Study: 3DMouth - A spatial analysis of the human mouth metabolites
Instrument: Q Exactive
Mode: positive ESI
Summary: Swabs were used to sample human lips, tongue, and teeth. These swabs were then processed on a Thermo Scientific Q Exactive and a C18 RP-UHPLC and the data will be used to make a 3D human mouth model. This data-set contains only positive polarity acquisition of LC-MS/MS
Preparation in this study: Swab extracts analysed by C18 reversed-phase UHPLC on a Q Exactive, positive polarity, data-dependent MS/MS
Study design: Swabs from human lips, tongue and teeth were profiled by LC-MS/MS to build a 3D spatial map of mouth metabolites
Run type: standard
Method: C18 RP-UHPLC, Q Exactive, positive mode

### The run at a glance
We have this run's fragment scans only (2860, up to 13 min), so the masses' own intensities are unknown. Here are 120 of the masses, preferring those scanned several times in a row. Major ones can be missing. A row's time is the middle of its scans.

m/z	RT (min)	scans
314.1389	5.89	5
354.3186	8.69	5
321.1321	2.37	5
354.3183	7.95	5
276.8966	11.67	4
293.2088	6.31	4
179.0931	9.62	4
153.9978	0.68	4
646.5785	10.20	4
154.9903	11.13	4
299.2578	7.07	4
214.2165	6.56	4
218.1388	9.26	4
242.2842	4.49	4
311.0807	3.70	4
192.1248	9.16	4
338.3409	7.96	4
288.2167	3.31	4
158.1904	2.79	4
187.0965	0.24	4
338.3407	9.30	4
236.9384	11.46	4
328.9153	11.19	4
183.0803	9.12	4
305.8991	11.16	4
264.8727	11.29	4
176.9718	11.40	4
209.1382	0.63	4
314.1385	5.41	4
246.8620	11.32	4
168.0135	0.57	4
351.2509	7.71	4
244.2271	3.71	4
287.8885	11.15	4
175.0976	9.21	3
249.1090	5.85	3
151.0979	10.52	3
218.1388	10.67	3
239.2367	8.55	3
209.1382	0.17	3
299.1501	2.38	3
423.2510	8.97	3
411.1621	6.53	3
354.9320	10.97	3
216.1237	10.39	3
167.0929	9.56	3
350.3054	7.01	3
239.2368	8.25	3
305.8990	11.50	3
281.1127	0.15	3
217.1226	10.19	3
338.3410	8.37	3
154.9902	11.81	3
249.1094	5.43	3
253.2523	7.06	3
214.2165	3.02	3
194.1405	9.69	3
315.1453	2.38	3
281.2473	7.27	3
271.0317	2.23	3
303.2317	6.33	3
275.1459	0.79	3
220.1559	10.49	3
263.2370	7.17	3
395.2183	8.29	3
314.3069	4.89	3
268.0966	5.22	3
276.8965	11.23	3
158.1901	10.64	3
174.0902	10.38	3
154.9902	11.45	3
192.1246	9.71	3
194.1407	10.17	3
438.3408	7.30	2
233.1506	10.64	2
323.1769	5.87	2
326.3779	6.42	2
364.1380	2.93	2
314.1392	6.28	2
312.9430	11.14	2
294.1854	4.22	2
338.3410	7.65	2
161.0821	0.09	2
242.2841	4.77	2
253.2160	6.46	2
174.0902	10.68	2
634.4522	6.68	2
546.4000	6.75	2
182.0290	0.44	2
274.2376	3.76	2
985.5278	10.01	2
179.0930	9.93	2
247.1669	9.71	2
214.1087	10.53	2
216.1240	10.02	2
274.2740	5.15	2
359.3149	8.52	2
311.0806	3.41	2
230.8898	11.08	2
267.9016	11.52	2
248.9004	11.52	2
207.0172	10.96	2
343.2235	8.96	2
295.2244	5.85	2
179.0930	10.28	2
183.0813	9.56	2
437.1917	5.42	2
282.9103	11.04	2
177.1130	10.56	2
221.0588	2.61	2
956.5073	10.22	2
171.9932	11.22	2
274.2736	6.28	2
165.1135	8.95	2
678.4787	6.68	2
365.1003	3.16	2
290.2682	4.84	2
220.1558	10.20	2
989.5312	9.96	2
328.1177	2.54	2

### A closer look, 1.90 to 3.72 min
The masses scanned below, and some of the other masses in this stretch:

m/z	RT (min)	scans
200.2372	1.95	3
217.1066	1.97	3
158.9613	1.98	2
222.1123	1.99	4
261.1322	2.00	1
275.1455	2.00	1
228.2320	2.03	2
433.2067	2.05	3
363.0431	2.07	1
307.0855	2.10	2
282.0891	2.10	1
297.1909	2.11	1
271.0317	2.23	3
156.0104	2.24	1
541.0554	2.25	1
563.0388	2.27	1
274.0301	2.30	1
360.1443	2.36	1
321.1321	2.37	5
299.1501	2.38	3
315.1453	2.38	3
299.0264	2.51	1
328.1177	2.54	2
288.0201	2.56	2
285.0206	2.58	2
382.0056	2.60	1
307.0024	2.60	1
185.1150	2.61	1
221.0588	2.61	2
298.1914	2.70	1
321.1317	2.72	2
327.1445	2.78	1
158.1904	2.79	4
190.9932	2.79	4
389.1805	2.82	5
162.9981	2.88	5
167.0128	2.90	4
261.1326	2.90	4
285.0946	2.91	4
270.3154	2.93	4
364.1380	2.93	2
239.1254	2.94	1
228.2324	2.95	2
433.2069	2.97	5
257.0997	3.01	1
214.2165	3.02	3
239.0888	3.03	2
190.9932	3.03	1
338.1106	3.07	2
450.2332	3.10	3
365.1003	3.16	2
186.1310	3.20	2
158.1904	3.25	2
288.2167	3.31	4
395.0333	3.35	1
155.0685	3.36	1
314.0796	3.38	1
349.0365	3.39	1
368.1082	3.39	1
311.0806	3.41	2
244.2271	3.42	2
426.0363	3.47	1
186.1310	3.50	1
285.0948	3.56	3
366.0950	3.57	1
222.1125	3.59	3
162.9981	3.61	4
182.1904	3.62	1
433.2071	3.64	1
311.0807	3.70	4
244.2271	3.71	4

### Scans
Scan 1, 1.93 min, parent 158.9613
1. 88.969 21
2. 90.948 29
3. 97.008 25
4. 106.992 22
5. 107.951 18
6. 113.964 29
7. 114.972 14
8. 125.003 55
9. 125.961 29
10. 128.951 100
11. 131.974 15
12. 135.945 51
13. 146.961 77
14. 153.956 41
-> Likely salt cluster ion. Confidence 0.80.

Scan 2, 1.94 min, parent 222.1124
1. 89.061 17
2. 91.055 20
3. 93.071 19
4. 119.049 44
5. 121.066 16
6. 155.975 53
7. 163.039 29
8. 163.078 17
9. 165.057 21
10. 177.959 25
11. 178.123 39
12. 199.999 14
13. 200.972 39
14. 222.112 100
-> Composition C12H16NO3+; not identified further.

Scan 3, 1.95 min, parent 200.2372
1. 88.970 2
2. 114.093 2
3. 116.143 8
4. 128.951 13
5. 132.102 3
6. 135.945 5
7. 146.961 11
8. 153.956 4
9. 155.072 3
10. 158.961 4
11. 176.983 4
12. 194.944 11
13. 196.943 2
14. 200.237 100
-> Composition C13H30N+; not identified further. A better scan would help confirm this.

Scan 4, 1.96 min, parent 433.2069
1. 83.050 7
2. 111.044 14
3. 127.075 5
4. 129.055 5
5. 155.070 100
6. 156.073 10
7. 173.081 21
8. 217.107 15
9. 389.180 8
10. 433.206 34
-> [M+H]+ of C20H32O10; best candidate, uncertain: 1,4,7,14,17,20-hexaoxacyclohexacosane-8,13,21,26-tetrone, O=C1CCCCC(=O)OCCOCCOC(=O)CCCCC(=O)OCCOCCO1. Confidence 0.67. Likely class: Carboxylic acids and derivatives.
Fragment ions: 83.050 = C5H7O+ | 111.044 = C6H7O2+ | 127.075 = C7H11O2+ | 129.055 = C6H9O3+ | 155.070 = C8H11O3+ | 173.081 = C8H13O4+ | 217.107 = C10H17O5+ | 389.180 = C18H29O9+ loss of C2H4O | 433.206 = C20H33O10+ (precursor)
Structure candidates for C20H32O10 [M+H]+, most likely first: 67% 1,4,7,14,17,20-hexaoxacyclohexacosane-8,13,21,26-tetrone, O=C1CCCCC(=O)OCCOCCOC(=O)CCCCC(=O)OCCOCCO1 | 33% other

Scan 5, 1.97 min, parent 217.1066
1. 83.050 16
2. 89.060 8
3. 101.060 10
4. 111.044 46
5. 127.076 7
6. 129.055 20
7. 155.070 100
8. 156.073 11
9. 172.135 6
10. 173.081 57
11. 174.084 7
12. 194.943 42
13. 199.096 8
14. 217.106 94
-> Ion formula probably C10H17O5+. Confidence 0.86.
Fragment ions: 83.050 = C5H7O+ loss of C5H10O4 | 89.060 = C4H9O2+ loss of C6H8O3 | 101.060 = C5H9O2+ loss of C5H8O3 | 111.044 = C6H7O2+ loss of C4H10O3 | 127.076 = C7H11O2+ loss of C3H6O3 | 129.055 = C6H9O3+ loss of C4H8O2 | 155.070 = C8H11O3+ loss of C2H6O2 | 173.081 = C8H13O4+ loss of C2H4O | 199.096 = C10H15O4+ loss of H2O | 217.106 = C10H17O5+ (precursor)

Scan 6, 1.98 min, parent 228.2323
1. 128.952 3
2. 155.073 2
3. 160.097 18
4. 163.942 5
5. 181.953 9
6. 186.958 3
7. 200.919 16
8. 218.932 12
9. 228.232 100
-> Likely inorganic or metal-containing ion. Confidence 0.80.

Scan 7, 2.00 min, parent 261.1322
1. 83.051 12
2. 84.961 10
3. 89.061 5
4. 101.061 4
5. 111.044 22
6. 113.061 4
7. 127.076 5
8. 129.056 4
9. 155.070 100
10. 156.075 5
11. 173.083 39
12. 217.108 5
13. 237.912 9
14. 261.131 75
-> Reads as magnesium adduct ion (MgC12H19N3O2+). Confidence 0.65.

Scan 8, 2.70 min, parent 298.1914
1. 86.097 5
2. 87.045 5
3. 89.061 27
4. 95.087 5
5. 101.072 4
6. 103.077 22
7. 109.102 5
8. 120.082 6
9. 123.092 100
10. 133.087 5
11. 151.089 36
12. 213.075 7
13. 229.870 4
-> Ion formula probably C18H24N3O+. Confidence 0.51.
Fragment ions: 86.097 = C5H12N+ | 95.087 = C7H11+ | 109.102 = C8H13+ loss of C10H11N3O | 120.082 = C8H10N+ loss of C10H14N2O | 123.092 = C7H11N2+ loss of C11H13NO | 151.089 = C8H11N2O+ loss of C10H13N

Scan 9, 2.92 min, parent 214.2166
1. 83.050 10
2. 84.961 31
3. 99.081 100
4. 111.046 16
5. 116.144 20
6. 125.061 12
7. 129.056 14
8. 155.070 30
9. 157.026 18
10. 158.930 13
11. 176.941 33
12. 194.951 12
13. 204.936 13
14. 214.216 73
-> Likely formula C13H27NO ([M+H]+, ion C13H28NO+).

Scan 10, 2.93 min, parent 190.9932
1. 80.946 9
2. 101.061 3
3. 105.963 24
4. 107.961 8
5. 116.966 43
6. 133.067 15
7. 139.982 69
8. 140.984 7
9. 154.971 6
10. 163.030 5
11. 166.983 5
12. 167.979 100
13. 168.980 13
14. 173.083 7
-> Likely inorganic or metal-containing ion. Confidence 0.80.

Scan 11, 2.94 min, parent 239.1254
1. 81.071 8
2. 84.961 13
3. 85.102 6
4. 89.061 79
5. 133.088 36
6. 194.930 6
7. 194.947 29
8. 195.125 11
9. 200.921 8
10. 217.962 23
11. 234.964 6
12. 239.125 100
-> Fragments with one fitting formula: 89.061 C4H9O2+, 85.102 C6H13+, 81.071 C6H9+. Commonly read as 89.061 (polyethylene glycol unit), though other structures fit.

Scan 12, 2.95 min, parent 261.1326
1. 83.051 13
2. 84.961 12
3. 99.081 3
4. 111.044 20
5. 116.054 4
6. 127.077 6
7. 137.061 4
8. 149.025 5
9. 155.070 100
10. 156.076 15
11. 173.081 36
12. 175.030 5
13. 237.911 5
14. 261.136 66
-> Reads as magnesium adduct ion (MgC12H19N3O2+). Confidence 0.65.

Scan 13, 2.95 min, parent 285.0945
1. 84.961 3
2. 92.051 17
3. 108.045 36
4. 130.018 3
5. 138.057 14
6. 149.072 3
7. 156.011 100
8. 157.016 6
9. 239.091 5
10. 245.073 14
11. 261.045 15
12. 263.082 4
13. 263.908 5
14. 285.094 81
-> Ion formula probably C11H18NaO7+. This ion alone may not settle the call. Much of the strong signal is not assigned to this ion.

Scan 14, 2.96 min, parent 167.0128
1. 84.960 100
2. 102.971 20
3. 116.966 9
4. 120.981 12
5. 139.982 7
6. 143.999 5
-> Likely inorganic or metal-containing ion. Confidence 0.80.

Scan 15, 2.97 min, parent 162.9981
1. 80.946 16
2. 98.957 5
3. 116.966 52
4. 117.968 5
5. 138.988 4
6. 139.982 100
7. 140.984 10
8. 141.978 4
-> Likely inorganic or metal-containing ion. Confidence 0.80.

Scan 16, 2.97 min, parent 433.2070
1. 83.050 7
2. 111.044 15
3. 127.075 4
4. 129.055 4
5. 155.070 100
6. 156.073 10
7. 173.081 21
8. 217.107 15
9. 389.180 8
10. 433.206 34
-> [M+H]+ of C20H32O10; best candidate, uncertain: 1,4,7,14,17,20-hexaoxacyclohexacosane-8,13,21,26-tetrone, O=C1CCCCC(=O)OCCOCCOC(=O)CCCCC(=O)OCCOCCO1. Confidence 0.67. Likely class: Carboxylic acids and derivatives.
Fragment ions: 83.050 = C5H7O+ | 111.044 = C6H7O2+ | 127.075 = C7H11O2+ | 129.055 = C6H9O3+ | 155.070 = C8H11O3+ | 173.081 = C8H13O4+ | 217.107 = C10H17O5+ | 389.180 = C18H29O9+ loss of C2H4O | 433.206 = C20H33O10+ (precursor)
Structure candidates for C20H32O10 [M+H]+, most likely first: 67% 1,4,7,14,17,20-hexaoxacyclohexacosane-8,13,21,26-tetrone, O=C1CCCCC(=O)OCCOCCOC(=O)CCCCC(=O)OCCOCCO1 | 33% other

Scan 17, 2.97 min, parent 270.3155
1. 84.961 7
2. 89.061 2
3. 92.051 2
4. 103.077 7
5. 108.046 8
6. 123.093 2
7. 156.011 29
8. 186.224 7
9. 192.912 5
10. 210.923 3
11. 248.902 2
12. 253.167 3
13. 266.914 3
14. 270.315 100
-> Ion formula probably C18H40N+.

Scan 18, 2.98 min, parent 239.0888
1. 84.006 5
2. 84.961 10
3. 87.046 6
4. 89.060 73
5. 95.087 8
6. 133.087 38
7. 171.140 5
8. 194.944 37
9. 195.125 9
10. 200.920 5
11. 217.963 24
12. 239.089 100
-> [M+Na]+ of C10H16O5; best candidate, uncertain: Lactone G (AA-DEG), O=C1CCCCC(=O)OCCOCCO1. This ion alone may not settle the call. Confidence 0.58.
Fragment ions: 87.046 = C4H7O2+ loss of C6H9NaO3 | 89.060 = C4H9O2+ loss of C6H7NaO3 | 95.087 = C7H11+ loss of C3H5NaO5 | 133.087 = C6H13O3+ loss of C4H3NaO2 | 239.089 = C10H16NaO5+ (precursor)

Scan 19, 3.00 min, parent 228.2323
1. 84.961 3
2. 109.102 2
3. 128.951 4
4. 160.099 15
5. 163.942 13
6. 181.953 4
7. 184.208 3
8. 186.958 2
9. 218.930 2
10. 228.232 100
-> Composition C14H30NO+; not identified further. A better scan would help confirm this.

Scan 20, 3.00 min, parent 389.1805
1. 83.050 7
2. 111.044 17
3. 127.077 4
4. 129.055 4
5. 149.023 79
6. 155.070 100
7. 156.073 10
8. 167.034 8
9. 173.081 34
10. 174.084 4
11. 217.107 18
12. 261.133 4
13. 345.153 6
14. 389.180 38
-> [M+H]+ of C18H28O9; best candidate, uncertain: 1,4,7,14,17-pentaoxacyclotricosane-8,13,18,23-tetrone, O=C1CCCCC(=O)OCCOC(=O)CCCCC(=O)OCCOCCO1. Confidence 0.65.
Fragment ions: 83.050 = C5H7O+ | 111.044 = C6H7O2+ | 127.077 = C7H11O2+ | 129.055 = C6H9O3+ | 149.023 = C8H5O3+ | 155.070 = C8H11O3+ | 167.034 = C8H7O4+ | 173.081 = C8H13O4+ | 217.107 = C10H17O5+ loss of C8H12O4 | 345.153 = C16H25O8+ loss of C2H4O | 389.180 = C18H29O9+ (precursor)
Structure candidates for C18H28O9 [M+H]+, most likely first: 65% 1,4,7,14,17-pentaoxacyclotricosane-8,13,18,23-tetrone, O=C1CCCCC(=O)OCCOC(=O)CCCCC(=O)OCCOCCO1 | 35% other

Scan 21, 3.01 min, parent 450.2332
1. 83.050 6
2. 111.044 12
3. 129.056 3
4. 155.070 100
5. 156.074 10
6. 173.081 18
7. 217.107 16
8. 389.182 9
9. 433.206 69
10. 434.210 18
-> Likely 1,4,7,14,17,20-hexaoxacyclohexacosane-8,13,21,26-tetrone, O=C1CCCCC(=O)OCCOCCOC(=O)CCCCC(=O)OCCOCCO1 (C20H32O10, [M+NH4]+). Confidence 0.74. Likely class: Carboxylic acids and derivatives.
Fragment ions: 83.050 = C5H7O+ | 111.044 = C6H7O2+ | 155.070 = C8H11O3+ | 173.081 = C8H13O4+ | 217.107 = C10H17O5+ | 389.182 = C18H29O9+ loss of C2H7NO | 433.206 = C20H33O10+ loss of NH3
Structure candidates for C20H32O10 [M+NH4]+, most likely first: 74% 1,4,7,14,17,20-hexaoxacyclohexacosane-8,13,21,26-tetrone, O=C1CCCCC(=O)OCCOCCOC(=O)CCCCC(=O)OCCOCCO1 | 26% other

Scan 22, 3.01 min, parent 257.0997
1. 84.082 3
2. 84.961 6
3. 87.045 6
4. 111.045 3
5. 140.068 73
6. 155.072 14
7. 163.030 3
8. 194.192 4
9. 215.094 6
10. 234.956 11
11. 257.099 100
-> Composition C10H18NaO6+; not identified further. This ion alone may not settle the call.

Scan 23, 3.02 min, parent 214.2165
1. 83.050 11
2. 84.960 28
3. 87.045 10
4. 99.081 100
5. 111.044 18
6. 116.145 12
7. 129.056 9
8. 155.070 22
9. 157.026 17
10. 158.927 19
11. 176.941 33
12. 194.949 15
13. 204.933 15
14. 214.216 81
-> Likely formula C13H27NO ([M+H]+, ion C13H28NO+).

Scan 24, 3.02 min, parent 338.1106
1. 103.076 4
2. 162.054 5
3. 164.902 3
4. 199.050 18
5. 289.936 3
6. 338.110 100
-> No confident match or formula.

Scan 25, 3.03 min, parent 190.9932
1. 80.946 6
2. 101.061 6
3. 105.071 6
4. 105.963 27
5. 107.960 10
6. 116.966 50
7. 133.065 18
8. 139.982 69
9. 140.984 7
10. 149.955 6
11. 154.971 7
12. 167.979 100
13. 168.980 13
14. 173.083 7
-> Likely inorganic or metal-containing ion. Confidence 0.80.

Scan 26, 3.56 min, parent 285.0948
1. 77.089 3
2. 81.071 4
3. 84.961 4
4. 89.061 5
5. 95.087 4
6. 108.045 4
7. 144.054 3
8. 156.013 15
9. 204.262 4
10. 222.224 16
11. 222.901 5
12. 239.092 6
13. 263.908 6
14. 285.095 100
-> Ion formula probably C11H18NaO7+. This ion alone may not settle the call.

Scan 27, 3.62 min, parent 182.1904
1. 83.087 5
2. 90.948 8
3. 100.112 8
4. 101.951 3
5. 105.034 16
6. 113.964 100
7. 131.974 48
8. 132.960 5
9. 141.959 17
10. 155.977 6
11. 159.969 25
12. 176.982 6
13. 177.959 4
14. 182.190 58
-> Composition C12H24N+; not identified further. Much of the strong signal is not assigned to this ion.

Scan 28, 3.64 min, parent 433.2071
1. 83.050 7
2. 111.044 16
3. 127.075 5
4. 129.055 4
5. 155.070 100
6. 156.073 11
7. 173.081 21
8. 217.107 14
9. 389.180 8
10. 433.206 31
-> [M+H]+ of C20H32O10; best candidate, uncertain: 1,4,7,14,17,20-hexaoxacyclohexacosane-8,13,21,26-tetrone, O=C1CCCCC(=O)OCCOCCOC(=O)CCCCC(=O)OCCOCCO1. Confidence 0.67. Likely class: Carboxylic acids and derivatives.
Fragment ions: 83.050 = C5H7O+ | 111.044 = C6H7O2+ | 127.075 = C7H11O2+ | 129.055 = C6H9O3+ | 155.070 = C8H11O3+ | 173.081 = C8H13O4+ | 217.107 = C10H17O5+ | 389.180 = C18H29O9+ loss of C2H4O | 433.206 = C20H33O10+ (precursor)
Structure candidates for C20H32O10 [M+H]+, most likely first: 67% 1,4,7,14,17,20-hexaoxacyclohexacosane-8,13,21,26-tetrone, O=C1CCCCC(=O)OCCOCCOC(=O)CCCCC(=O)OCCOCCO1 | 33% other

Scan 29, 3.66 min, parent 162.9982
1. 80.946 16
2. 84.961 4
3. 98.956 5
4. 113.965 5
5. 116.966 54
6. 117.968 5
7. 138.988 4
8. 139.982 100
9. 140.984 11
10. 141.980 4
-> Likely inorganic or metal-containing ion. Confidence 0.80.

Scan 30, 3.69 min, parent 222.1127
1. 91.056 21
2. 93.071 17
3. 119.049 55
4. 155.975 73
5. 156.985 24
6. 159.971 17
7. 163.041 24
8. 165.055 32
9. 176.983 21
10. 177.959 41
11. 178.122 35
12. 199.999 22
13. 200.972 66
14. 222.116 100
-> Mass differences fit CO2 to 178.122, C3H9N to 163.041, C5H7NO3 to 93.071. Fragments with one fitting formula: 93.071 C7H9+.

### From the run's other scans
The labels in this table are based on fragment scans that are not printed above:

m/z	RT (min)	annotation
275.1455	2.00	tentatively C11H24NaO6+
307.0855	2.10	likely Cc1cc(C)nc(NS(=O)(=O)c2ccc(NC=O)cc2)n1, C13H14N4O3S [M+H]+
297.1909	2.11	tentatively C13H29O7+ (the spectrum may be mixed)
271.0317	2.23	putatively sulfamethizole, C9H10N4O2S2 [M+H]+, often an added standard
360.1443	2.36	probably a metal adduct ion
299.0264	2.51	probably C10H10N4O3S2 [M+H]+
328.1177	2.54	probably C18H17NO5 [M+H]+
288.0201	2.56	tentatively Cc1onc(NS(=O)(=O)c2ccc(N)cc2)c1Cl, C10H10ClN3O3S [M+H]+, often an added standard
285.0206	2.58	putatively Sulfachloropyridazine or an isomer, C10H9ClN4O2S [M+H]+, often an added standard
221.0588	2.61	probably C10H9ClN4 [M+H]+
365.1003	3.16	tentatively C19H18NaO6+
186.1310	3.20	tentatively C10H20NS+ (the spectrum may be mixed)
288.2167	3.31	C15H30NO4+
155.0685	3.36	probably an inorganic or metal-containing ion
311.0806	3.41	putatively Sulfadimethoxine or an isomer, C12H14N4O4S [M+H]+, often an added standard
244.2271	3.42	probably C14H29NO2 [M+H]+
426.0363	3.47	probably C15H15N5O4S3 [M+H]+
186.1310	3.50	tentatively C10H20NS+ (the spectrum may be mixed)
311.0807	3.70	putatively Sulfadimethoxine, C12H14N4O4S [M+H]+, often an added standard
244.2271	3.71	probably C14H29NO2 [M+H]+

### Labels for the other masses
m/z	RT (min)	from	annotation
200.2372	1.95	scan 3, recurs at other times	probably C13H30N+ (perhaps background, or a peak's tail)
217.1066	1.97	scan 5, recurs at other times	tentatively C10H17O5+ (perhaps background, or a peak's tail)
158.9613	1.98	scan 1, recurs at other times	probably a salt cluster ion (perhaps background, or a peak's tail)
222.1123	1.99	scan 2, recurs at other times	probably C12H16NO3+ (perhaps background, or a peak's tail)
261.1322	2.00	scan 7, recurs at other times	probably a magnesium adduct ion (perhaps background, or a peak's tail)
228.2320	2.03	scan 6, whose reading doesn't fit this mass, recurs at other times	unlabelled (perhaps background, or a peak's tail)
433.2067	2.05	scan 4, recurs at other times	tentatively 1,4,7,14,17,20-hexaoxacyclohexacosane-8,13,21,26-tetrone, C20H32O10 [M+H]+, usually a lab contaminant (perhaps background, or a peak's tail)
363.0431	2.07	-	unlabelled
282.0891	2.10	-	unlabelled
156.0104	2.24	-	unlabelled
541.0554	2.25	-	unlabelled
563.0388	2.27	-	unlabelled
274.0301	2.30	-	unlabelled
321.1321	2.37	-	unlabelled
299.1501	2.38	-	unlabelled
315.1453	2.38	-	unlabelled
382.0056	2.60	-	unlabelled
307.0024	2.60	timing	probably [M+Na]+ of the molecule that gives 285.0206 (putatively Sulfachloropyridazine or an isomer), often an added standard
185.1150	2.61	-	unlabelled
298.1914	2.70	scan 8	tentatively C18H24N3O+
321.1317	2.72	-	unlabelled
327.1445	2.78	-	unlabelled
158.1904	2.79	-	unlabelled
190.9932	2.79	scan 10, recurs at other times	probably an inorganic or metal-containing ion (perhaps background, or a peak's tail)
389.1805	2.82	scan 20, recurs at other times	tentatively 1,4,7,14,17-pentaoxacyclotricosane-8,13,18,23-tetrone, C18H28O9 [M+H]+, usually a lab contaminant (perhaps background, or a peak's tail)
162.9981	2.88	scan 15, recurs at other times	probably an inorganic or metal-containing ion (perhaps background, or a peak's tail)
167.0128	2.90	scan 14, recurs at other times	probably an inorganic or metal-containing ion (perhaps background, or a peak's tail)
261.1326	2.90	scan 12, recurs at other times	probably a magnesium adduct ion (perhaps background, or a peak's tail)
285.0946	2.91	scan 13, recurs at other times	tentatively C11H18NaO7+ (the spectrum may be mixed) (perhaps background, or a peak's tail)
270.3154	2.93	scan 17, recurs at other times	tentatively C18H40N+ (perhaps background, or a peak's tail)
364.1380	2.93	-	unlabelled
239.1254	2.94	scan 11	unlabelled
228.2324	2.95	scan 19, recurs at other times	probably C14H30NO+ (perhaps background, or a peak's tail)
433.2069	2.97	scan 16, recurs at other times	tentatively 1,4,7,14,17,20-hexaoxacyclohexacosane-8,13,21,26-tetrone, C20H32O10 [M+H]+, usually a lab contaminant (perhaps background, or a peak's tail)
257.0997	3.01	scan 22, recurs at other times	probably C10H18NaO6+ (perhaps background, or a peak's tail)
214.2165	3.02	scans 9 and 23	probably C13H27NO [M+H]+
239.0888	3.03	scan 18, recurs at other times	tentatively Lactone G (AA-DEG), C10H16O5 [M+Na]+, usually a lab contaminant (perhaps background, or a peak's tail)
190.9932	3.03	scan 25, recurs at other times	probably an inorganic or metal-containing ion (perhaps background, or a peak's tail)
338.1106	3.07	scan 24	unlabelled
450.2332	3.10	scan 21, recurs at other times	likely 1,4,7,14,17,20-hexaoxacyclohexacosane-8,13,21,26-tetrone, C20H32O10 [M+NH4]+, usually a lab contaminant (perhaps background, or a peak's tail)
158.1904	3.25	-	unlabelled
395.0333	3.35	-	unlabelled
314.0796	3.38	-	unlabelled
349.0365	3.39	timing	probably [M+K]+ of the molecule that gives 311.0806 (putatively Sulfadimethoxine or an isomer), often an added standard
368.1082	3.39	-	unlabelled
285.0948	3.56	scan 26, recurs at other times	tentatively C11H18NaO7+ (perhaps background, or a peak's tail)
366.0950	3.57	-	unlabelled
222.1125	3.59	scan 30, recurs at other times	unlabelled (perhaps background, or a peak's tail)
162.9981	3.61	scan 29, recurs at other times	probably an inorganic or metal-containing ion (perhaps background, or a peak's tail)
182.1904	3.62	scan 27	probably C12H24N+ (the spectrum may be mixed)
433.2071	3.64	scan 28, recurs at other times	tentatively 1,4,7,14,17,20-hexaoxacyclohexacosane-8,13,21,26-tetrone, C20H32O10 [M+H]+, usually a lab contaminant (perhaps background, or a peak's tail)

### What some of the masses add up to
- At 2.58 min, 2 masses probably come from one molecule, putatively Sulfachloropyridazine or an isomer (C10H9ClN4O2S), often an added standard: 285.0206 [M+H]+ and 307.0024 [M+Na]+.
- At 3.41 min, 2 masses probably come from one molecule, putatively Sulfadimethoxine or an isomer (C12H14N4O4S), often an added standard: 311.0806 [M+H]+ and 349.0365 [M+K]+.